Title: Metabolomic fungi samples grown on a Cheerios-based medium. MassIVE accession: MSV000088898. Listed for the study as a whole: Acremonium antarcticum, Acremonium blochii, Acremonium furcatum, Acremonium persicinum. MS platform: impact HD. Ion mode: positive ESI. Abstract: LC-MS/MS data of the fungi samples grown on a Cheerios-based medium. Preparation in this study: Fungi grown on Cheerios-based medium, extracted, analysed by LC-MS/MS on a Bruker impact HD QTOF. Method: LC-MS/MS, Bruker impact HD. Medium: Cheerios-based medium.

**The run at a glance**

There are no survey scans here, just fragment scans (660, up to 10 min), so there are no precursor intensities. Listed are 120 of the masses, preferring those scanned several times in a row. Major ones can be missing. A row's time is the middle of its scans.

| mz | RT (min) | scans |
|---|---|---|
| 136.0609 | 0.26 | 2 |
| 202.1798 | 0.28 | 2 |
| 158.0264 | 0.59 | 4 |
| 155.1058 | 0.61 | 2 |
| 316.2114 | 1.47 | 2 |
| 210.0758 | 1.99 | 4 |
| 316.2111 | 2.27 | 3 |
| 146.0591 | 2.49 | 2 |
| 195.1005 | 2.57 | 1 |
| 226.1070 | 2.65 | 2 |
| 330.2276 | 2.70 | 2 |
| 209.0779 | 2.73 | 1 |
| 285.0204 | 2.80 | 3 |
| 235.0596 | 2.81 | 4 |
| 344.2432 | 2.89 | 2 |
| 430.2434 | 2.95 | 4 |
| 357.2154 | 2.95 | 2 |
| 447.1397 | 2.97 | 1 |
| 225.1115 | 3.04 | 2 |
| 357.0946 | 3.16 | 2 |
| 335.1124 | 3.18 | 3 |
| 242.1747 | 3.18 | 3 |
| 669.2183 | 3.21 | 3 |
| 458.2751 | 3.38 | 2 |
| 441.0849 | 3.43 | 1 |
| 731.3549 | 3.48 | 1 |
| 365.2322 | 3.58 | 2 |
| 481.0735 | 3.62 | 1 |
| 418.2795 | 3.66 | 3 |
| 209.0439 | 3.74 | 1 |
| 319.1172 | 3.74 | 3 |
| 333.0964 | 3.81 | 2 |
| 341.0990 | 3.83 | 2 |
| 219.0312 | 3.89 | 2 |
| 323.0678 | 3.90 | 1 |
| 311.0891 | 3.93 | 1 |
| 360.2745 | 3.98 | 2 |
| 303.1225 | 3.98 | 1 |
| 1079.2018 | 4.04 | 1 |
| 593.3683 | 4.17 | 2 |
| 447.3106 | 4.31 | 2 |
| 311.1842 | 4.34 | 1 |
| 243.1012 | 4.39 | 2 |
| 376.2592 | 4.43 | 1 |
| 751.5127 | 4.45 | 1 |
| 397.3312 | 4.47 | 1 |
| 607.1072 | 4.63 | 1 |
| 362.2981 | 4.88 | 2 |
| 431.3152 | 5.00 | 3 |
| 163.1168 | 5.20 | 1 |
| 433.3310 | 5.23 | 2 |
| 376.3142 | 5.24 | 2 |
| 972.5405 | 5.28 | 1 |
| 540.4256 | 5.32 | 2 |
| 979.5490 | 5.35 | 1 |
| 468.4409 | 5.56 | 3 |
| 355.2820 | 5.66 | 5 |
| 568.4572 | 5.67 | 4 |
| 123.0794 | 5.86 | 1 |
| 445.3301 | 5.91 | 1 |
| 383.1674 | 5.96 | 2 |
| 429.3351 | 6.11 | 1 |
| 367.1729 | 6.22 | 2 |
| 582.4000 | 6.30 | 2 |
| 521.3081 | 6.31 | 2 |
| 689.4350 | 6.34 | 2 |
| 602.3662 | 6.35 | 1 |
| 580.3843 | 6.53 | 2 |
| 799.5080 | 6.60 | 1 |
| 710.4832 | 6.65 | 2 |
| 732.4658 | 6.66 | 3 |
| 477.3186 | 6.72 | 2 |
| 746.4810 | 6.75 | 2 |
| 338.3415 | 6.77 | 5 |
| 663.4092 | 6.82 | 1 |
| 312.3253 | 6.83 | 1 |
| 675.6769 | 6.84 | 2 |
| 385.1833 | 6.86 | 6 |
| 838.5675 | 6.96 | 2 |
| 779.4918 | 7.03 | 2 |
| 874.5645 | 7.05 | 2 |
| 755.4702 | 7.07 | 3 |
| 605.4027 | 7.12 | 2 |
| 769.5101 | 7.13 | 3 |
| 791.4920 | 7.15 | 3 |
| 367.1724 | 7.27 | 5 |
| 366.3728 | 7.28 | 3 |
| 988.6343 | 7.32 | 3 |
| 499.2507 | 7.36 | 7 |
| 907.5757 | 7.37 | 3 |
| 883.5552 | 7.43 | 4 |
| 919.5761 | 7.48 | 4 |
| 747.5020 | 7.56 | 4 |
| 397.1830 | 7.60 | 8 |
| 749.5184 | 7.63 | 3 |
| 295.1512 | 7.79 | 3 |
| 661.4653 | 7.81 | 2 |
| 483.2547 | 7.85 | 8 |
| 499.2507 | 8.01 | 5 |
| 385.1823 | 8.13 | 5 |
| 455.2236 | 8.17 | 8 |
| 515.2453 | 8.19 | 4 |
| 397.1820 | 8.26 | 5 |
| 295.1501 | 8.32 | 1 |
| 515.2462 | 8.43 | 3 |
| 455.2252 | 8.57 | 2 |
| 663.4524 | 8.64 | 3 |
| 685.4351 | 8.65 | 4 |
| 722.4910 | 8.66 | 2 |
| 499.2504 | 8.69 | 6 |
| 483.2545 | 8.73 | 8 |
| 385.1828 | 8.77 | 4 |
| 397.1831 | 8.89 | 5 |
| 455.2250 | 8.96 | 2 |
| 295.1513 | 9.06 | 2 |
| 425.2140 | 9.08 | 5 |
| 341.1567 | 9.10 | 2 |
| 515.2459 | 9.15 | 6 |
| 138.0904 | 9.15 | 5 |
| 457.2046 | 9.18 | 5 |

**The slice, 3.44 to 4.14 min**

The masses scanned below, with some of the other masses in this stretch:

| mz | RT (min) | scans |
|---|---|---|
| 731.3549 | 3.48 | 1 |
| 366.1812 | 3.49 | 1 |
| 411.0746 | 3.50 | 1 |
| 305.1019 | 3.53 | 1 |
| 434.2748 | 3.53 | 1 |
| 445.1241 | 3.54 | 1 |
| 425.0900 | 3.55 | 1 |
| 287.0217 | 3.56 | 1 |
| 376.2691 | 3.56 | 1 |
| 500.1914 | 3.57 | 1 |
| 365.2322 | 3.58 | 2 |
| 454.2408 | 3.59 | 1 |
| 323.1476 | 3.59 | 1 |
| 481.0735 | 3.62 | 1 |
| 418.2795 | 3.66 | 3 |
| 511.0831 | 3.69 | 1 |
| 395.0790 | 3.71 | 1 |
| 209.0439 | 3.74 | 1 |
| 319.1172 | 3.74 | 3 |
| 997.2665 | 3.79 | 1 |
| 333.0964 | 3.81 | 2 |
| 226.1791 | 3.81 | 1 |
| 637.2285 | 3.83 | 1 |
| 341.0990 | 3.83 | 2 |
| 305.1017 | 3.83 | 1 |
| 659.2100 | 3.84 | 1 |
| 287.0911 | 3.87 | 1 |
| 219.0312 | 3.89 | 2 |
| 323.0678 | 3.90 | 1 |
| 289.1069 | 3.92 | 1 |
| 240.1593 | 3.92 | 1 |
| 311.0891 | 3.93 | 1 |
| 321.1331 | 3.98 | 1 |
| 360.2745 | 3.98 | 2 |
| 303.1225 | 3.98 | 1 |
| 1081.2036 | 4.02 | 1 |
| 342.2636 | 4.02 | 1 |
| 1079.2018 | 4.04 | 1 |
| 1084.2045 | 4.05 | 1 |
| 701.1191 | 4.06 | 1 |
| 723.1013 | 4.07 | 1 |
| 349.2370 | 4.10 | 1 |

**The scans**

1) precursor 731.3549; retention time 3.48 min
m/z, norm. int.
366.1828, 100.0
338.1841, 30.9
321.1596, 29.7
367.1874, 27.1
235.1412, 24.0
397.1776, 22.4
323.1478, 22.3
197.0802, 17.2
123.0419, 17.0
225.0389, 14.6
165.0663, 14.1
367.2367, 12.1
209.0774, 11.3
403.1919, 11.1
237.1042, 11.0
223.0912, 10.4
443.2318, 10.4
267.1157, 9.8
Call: Ion formula probably C42H47N6O6+. This scan alone may not settle the call. Confidence 0.81.
Annotated peaks:
  m/z 443.2318 C28H31N2O3+
  m/z 403.1919 C29H25NO+•
  m/z 397.1776 C27H25O3+
  m/z 367.2367 C23H31N2O2+
  m/z 366.1828 C26H24NO+
  m/z 338.1841 C20H24N3O2+
  m/z 321.1596 C20H21N2O2+
  m/z 267.1157 C21H15+
  m/z 223.0912 C7H15N2O6+
  m/z 209.0774 C7H9N6O2+

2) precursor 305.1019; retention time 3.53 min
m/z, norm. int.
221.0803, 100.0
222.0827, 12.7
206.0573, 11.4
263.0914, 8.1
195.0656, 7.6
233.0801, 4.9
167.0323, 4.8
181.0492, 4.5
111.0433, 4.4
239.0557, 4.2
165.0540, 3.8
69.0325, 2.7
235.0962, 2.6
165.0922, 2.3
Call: Likely formula C16H16O6 ([M+H]+, ion C16H17O6+). Confidence 0.75.
Candidates for C16H16O6 [M+H]+, with the chance of each:
  COc1cc(OC)c2c(c1)OC1(C(=O)CC(=O)CC1C)C2=O 0.41
  none of these 0.59
Annotated peaks:
  m/z 233.0801 C13H13O4+
  m/z 221.0803 C12H13O4+
  m/z 181.0492 C9H9O4+
  m/z 167.0323 C8H7O4+
  m/z 111.0433 C6H7O2+

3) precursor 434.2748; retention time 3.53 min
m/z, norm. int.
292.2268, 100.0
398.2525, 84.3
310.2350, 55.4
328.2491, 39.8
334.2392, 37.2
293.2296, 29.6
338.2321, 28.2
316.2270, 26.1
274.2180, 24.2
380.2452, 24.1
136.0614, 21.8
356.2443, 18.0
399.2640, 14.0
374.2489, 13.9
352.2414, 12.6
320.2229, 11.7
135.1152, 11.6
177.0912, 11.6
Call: Ion formula probably C21H40NO8+. Confidence 0.55.
Annotated peaks:
  m/z 398.2525 C21H36NO6+
  m/z 338.2321 C19H32NO4+
  m/z 316.2270 C20H30NO2+
  m/z 310.2350 C18H32NO3+
  m/z 292.2268 C18H30NO2+
  m/z 135.1152 C10H15+

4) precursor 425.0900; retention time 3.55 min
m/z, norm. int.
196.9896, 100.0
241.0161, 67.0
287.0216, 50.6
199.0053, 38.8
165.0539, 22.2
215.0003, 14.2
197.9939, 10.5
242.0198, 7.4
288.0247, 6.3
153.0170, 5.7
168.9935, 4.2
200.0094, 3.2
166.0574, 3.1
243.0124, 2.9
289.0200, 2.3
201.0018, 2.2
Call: Tentative formulas, best first: C19H21O9S+ 0.46.

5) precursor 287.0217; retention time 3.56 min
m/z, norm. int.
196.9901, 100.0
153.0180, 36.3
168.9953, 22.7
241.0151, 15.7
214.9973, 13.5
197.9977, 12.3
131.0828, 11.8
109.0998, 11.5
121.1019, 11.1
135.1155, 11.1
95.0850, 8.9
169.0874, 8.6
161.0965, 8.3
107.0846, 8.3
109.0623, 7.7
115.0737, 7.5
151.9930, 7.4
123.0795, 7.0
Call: Tentative formulas, best first: C11H11O7S+ 0.50. Top candidate: [M+H]+ of C11H10O7S. Assuming C11H11O7S+: assigned ions: 241.0151 C10H9O5S+, 196.9901 C8H5O4S+, 168.9953 C7H5O3S+, 153.0180 C7H5O4+, 107.0846 C8H11+. Losses from the precursor: CH2O2 to 241.0151.

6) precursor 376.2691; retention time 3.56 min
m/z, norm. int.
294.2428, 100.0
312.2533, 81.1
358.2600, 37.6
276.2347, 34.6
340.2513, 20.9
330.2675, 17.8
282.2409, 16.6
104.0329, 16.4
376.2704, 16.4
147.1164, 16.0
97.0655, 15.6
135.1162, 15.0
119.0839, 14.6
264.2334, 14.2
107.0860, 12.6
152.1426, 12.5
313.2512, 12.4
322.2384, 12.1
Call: Ion formula probably C19H38NO6+.

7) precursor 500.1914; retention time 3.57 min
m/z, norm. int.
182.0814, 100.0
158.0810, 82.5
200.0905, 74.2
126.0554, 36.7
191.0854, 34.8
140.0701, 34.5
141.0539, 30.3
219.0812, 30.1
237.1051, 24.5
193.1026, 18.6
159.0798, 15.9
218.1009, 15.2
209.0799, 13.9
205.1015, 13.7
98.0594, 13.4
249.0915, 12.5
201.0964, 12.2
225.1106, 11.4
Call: Ion formula C26H30NO9+; adduct and structure open. Confidence 1.00.
Annotated peaks:
  m/z 225.1106 C12H17O4+
  m/z 218.1009 C9H16NO5+
  m/z 209.0799 C11H13O4+
  m/z 200.0905 C9H14NO4+
  m/z 191.0854 C15H11+
  m/z 159.0798 C11H11O+
  m/z 158.0810 C7H12NO3+
  m/z 141.0539 C7H9O3+
  m/z 140.0701 C7H10NO2+
  m/z 98.0594 C5H8NO+

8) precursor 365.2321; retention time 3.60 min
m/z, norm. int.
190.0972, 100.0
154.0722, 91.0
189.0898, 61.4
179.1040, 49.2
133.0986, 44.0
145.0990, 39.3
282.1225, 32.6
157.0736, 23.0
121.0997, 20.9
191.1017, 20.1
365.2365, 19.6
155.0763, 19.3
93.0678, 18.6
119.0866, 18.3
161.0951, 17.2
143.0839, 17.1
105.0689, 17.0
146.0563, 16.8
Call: Small ions: 143.0839 C11H11+, 105.0689 C8H9+.

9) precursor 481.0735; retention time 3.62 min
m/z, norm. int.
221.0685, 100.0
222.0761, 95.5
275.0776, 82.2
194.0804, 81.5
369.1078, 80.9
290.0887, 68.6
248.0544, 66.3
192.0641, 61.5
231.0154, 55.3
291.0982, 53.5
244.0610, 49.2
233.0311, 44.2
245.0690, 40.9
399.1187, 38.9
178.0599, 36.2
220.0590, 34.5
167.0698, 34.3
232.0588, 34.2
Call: Ion formula probably C20H21N2O8S2+. Confidence 0.56.
Candidates for C20H20N2O8S2 [M+H]+, with the chance of each:
  Dithioaspergillazine A, COc1ccc2cc(NC(=O)C34CC5(O)C(C=CC(O)C5ON3)SS4)c(=O)oc2c1OC 0.32
  Gliovirin, COc1ccc(C2SSC34CC56OC5C=CC(O)C6ON3C(=O)C2NC4=O)c(O)c1OC 0.10
  COc1ccc2cc(NC(=O)C3NOC4C(O)C=CC5SSC3C54O)c(=O)oc2c1OC 0.07
  none of these 0.51
Annotated peaks:
  m/z 245.0690 C16H9N2O+
  m/z 233.0311 C5H13O8S+
  m/z 232.0588 C12H10NO4+
  m/z 231.0154 C5H11O8S+
  m/z 220.0590 C11H10NO4+
  m/z 194.0804 C10H12NO3+
  m/z 192.0641 C10H10NO3+
  m/z 167.0698 C9H11O3+

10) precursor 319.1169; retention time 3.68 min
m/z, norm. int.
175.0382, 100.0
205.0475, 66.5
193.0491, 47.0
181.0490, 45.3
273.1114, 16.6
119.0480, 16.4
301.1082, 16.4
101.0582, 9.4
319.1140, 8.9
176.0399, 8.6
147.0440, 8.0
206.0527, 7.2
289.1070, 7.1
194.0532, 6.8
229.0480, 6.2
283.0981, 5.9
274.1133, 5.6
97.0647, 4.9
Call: Likely formula C17H18O6 ([M+H]+, ion C17H19O6+). Confidence 0.75.
Candidates for C17H18O6 [M+H]+, with the chance of each:
  CC(=CCc1c(O)c2c(c(C)c1C=O)COC2=O)CCC(=O)O 0.10
  none of these 0.90
Annotated peaks:
  m/z 319.1140 C17H19O6+ precursor
  m/z 273.1114 C16H17O4+
  m/z 229.0480 C13H9O4+
  m/z 205.0475 C11H9O4+
  m/z 193.0491 C10H9O4+
  m/z 181.0490 C9H9O4+
  m/z 175.0382 C10H7O3+
  m/z 147.0440 C9H7O2+
  m/z 119.0480 C8H7O+
  m/z 101.0582 C5H9O2+
  m/z 97.0647 C6H9O+

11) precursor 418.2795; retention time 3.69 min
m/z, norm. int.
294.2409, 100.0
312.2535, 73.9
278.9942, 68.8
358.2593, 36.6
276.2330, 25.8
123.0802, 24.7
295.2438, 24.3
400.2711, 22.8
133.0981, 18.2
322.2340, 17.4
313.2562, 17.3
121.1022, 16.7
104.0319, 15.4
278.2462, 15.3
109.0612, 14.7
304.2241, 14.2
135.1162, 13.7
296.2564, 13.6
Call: Ion formula probably C21H40NO7+.

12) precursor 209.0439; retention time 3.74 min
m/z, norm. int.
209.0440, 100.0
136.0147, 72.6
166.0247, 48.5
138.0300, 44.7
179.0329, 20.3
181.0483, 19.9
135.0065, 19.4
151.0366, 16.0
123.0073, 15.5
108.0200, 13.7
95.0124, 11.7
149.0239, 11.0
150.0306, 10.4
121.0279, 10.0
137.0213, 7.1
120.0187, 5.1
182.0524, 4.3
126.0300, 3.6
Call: Ion formula C10H9O5+; adduct and structure open. Confidence 1.00.
Annotated peaks:
  m/z 209.0440 C10H9O5+ precursor
  m/z 181.0483 C9H9O4+
  m/z 179.0329 C9H7O4+
  m/z 166.0247 C8H6O4+•
  m/z 150.0306 C8H6O3+•
  m/z 138.0300 C7H6O3+•
  m/z 136.0147 C7H4O3+•
  m/z 121.0279 C7H5O2+
  m/z 108.0200 C6H4O2+•
  m/z 95.0124 C5H3O2+

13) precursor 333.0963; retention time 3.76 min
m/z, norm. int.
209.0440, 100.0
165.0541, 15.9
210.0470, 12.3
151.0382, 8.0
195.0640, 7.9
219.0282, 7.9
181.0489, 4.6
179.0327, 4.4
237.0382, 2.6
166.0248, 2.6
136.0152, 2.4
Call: C17H16O7, seen as [M+H]+. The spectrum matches sulochrin, COC(=O)c1cc(O)cc(OC)c1C(=O)c1c(O)cc(C)cc1O (MSI level 2).
Annotated peaks:
  m/z 237.0382 C11H9O6+
  m/z 219.0282 C11H7O5+
  m/z 209.0440 C10H9O5+
  m/z 181.0489 C9H9O4+
  m/z 179.0327 C9H7O4+
  m/z 151.0382 C8H7O3+

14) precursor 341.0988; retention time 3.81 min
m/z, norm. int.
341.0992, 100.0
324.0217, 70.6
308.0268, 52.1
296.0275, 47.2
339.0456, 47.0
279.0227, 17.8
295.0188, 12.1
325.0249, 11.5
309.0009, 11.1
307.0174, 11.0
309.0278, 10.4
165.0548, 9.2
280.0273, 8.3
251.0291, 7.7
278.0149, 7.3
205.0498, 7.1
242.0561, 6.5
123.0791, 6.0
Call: Ion formula C17H18NaO6+; adduct and structure open. Another ion of the same compound would help confirm this. Much of the strong signal is not assigned to this ion.

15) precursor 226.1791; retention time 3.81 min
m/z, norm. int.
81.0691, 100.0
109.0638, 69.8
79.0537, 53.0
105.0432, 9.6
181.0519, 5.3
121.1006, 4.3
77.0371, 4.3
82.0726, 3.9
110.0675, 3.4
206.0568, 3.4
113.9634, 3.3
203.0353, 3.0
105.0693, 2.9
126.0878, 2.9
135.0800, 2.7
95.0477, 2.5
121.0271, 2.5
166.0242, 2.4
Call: Ion formula C13H24NO2+; adduct and structure open. Confidence 1.00.
Annotated peaks:
  m/z 121.1006 C9H13+
  m/z 109.0638 C7H9O+
  m/z 81.0691 C6H9+
  m/z 79.0537 C6H7+

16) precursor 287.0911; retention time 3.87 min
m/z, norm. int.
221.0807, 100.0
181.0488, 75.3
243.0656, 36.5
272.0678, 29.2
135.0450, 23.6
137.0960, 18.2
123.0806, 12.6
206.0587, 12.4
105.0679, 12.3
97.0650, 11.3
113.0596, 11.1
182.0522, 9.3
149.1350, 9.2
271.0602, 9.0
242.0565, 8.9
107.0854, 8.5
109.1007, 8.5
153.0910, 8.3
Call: Likely formula C16H14O5 ([M+H]+, ion C16H15O5+). This scan alone may not settle the call. Confidence 0.91.
Annotated peaks:
  m/z 272.0678 C15H12O5+•
  m/z 221.0807 C12H13O4+
  m/z 181.0488 C9H9O4+
  m/z 113.0596 C6H9O2+
  m/z 107.0854 C8H11+
  m/z 97.0650 C6H9O+

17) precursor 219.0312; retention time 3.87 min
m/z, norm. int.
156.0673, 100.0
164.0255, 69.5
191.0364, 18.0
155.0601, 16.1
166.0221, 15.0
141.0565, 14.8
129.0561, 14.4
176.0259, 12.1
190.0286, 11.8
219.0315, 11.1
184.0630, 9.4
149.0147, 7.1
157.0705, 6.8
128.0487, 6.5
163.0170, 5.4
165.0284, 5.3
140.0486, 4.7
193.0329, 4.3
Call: Likely formula C11H7ClN2O ([M+H]+, ion C11H8ClN2O+). Confidence 0.97.
Annotated peaks:
  m/z 219.0315 C11H8ClN2O+ precursor
  m/z 191.0364 C10H8ClN2+
  m/z 190.0286 C10H7ClN2+•
  m/z 176.0259 C10H7ClN+
  m/z 164.0255 C9H7ClN+
  m/z 156.0673 C10H8N2+•
  m/z 155.0601 C10H7N2+
  m/z 149.0147 C9H6Cl+
  m/z 141.0565 C10H7N+•
  m/z 140.0486 C10H6N+
  m/z 129.0561 C9H7N+•
  m/z 128.0487 C9H6N+

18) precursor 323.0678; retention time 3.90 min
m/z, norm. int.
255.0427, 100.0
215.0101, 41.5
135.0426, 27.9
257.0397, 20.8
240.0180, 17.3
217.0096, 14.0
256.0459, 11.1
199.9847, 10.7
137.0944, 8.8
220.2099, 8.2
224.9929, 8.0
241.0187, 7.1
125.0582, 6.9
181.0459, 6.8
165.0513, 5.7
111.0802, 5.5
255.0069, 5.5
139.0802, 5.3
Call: Ion formula probably C16H16ClO5+.

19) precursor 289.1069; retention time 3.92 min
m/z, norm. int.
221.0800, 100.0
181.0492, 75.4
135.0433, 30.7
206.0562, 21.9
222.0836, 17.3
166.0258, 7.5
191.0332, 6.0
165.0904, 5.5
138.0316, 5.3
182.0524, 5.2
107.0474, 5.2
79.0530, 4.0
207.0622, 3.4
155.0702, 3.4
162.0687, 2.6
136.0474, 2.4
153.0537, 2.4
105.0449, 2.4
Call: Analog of Dechlorogriseofulvin (COC1=CC(=O)CC(C)C12Oc1cc(OC)cc(OC)c1C2=O); mass difference -30.0106, -CH2O. Formula C16H16O5, [M+H]+. The link is tentative.
Annotated peaks:
  m/z 221.0800 C12H13O4+
  m/z 206.0562 C11H10O4+•
  m/z 191.0332 C10H7O4+
  m/z 181.0492 C9H9O4+
  m/z 135.0433 C8H7O2+
  m/z 79.0530 C6H7+

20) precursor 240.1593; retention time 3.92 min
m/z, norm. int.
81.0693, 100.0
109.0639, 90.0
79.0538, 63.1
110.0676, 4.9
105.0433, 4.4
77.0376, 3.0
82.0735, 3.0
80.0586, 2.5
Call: Ion formula C13H22NO3+; adduct and structure open. Confidence 0.99.
Annotated peaks:
  m/z 109.0639 C7H9O+
  m/z 81.0693 C6H9+
  m/z 79.0538 C6H7+

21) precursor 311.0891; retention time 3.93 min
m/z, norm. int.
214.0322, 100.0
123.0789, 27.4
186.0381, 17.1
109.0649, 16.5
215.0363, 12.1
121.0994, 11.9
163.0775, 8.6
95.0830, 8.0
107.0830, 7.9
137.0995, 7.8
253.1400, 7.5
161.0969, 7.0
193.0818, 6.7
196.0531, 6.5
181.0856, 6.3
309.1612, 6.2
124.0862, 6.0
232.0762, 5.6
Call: Elutes with scan 19, and together they fit one molecule, C16H16O5, as [M+H]+ there and [M+Na]+ here. Going by this scan only: Small ions: 124.0862 C6H10N3+, 109.0649 C7H9O+.

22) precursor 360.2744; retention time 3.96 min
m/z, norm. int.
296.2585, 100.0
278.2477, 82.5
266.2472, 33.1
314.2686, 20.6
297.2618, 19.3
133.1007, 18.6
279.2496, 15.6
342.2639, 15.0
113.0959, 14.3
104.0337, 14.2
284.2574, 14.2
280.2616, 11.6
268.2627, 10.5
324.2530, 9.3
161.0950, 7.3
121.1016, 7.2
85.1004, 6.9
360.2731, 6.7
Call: Likely formula C19H37NO5 ([M+H]+, ion C19H38NO5+). Confidence 0.97.
Candidates for C19H37NO5 [M+H]+, with the chance of each:
  2-amino-3-hydroxy-2-(hydroxymethyl)-12-oxooctadecanoic acid, CCCCCCC(=O)CCCCCCCCC(O)C(N)(CO)C(=O)O 0.43
  CCCCCCCCCCCC=CCC(O)C(O)C(N)(CO)C(=O)O (in silico) 0.03
  none of these 0.54
Annotated peaks:
  m/z 360.2731 C19H38NO5+ precursor
  m/z 324.2530 C19H34NO3+
  m/z 314.2686 C18H36NO3+
  m/z 284.2574 C17H34NO2+
  m/z 280.2616 C18H34NO+
  m/z 278.2477 C18H32NO+
  m/z 268.2627 C17H34NO+
  m/z 266.2472 C17H32NO+
  m/z 161.0950 C11H13O+
  m/z 133.1007 C10H13+
  m/z 113.0959 C7H13O+
  m/z 104.0337 C3H6NO3+
  m/z 85.1004 C6H13+

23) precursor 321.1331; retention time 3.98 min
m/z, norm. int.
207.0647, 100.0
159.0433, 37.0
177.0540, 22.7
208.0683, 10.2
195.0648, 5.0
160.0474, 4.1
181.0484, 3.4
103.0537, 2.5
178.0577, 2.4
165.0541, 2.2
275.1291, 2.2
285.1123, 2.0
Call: Level 2: mycophenolic acid | C17H20O6 | [M+H]+ | COc1c(C)c2c(c(O)c1CC=C(C)CCC(=O)O)C(=O)OC2.
Annotated peaks:
  m/z 207.0647 C11H11O4+
  m/z 195.0648 C10H11O4+
  m/z 177.0540 C10H9O3+
  m/z 159.0433 C10H7O2+

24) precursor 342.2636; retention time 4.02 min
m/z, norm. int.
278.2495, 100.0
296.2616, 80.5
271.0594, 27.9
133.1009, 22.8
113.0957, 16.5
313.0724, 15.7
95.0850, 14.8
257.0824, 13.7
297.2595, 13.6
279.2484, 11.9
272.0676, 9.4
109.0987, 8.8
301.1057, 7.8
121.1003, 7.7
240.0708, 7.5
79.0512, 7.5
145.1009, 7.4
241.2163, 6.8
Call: Appears at about the same time as scan 22, and together they fit one molecule, C19H37NO5, as [M+H]+ there and [M+H-H2O]+ here. That would make the ion C19H36NO4+.

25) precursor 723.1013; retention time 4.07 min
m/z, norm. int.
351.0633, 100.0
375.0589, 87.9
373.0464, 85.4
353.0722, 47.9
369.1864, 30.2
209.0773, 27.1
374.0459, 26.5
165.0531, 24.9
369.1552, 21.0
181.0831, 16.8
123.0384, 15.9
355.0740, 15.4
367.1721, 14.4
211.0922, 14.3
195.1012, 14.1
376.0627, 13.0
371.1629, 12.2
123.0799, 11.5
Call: No annotation.

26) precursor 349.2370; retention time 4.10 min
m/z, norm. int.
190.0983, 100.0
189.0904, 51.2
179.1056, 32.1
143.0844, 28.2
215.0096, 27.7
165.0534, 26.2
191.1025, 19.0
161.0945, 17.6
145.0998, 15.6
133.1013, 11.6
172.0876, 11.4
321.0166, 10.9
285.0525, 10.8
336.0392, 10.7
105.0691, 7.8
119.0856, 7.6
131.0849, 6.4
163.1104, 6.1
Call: Ion formula C21H33O4+; adduct and structure open. Confidence 0.96.
Annotated peaks:
  m/z 190.0983 C12H14O2+•
  m/z 189.0904 C12H13O2+
  m/z 179.1056 C11H15O2+
  m/z 172.0876 C12H12O+•
  m/z 165.0534 C9H9O3+
  m/z 163.1104 C11H15O+
  m/z 161.0945 C11H13O+
  m/z 145.0998 C11H13+
  m/z 143.0844 C11H11+
  m/z 133.1013 C10H13+
  m/z 131.0849 C10H11+
  m/z 119.0856 C9H11+
  m/z 105.0691 C8H9+

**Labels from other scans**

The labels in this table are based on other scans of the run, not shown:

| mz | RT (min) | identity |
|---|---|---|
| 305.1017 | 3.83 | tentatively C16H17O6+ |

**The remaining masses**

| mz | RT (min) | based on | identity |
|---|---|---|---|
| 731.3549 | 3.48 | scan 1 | tentatively C42H47N6O6+ |
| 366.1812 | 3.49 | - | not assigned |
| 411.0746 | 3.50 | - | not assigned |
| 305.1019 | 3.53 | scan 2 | probably C16H16O6 [M+H]+ |
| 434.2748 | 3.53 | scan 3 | tentatively C21H40NO8+ |
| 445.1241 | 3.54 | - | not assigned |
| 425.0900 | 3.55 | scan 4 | not assigned |
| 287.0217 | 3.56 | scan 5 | not assigned |
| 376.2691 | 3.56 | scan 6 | tentatively C19H38NO6+ |
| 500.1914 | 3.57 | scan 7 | C26H30NO9+ |
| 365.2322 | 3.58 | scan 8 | not assigned |
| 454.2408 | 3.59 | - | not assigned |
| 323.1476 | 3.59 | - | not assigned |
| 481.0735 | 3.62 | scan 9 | tentatively C20H21N2O8S2+ |
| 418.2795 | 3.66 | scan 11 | tentatively C21H40NO7+ |
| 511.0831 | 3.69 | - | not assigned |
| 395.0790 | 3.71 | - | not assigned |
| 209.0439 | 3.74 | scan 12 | C10H9O5+ |
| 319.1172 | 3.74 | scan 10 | probably C17H18O6 [M+H]+ |
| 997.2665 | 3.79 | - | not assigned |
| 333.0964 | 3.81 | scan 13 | putatively sulochrin, C17H16O7 [M+H]+ |
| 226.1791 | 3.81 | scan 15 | C13H24NO2+ |
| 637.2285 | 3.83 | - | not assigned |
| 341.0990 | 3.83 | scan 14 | probably C17H18NaO6+ (the spectrum may be mixed) |
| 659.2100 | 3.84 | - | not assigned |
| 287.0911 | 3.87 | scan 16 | probably C16H14O5 [M+H]+ |
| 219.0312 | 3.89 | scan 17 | probably C11H7ClN2O [M+H]+ |
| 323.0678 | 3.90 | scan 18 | tentatively C16H16ClO5+ |
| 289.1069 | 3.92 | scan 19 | probably C16H16O5 [M+H]+ |
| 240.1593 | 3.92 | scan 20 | C13H22NO3+ |
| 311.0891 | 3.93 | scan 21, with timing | probably [M+Na]+ of the molecule that gives 289.1069 (C16H16O5) |
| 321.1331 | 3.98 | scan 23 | putatively mycophenolic acid, C17H20O6 [M+H]+ |
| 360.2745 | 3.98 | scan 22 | probably C19H37NO5 [M+H]+ |
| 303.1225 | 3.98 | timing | probably [M+H-H2O]+ of the molecule that gives 321.1331 (putatively mycophenolic acid) |
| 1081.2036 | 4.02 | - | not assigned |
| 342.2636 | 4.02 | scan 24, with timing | probably [M+H-H2O]+ of the molecule that gives 360.2745 (C19H37NO5) |
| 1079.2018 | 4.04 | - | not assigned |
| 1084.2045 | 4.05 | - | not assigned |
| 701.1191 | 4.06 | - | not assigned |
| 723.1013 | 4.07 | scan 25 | not assigned |
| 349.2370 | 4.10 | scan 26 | C21H33O4+ |

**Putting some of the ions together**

- At 3.92 min, 2 masses probably come from one molecule, C16H16O5: 289.1069 [M+H]+ and 311.0891 [M+Na]+.
- At 3.98 min, 2 masses probably come from one molecule, putatively mycophenolic acid (C17H20O6): 321.1331 [M+H]+ and 303.1225 [M+H-H2O]+.
- At 3.98 min, 2 masses probably come from one molecule, C19H37NO5: 360.2745 [M+H]+ and 342.2636 [M+H-H2O]+.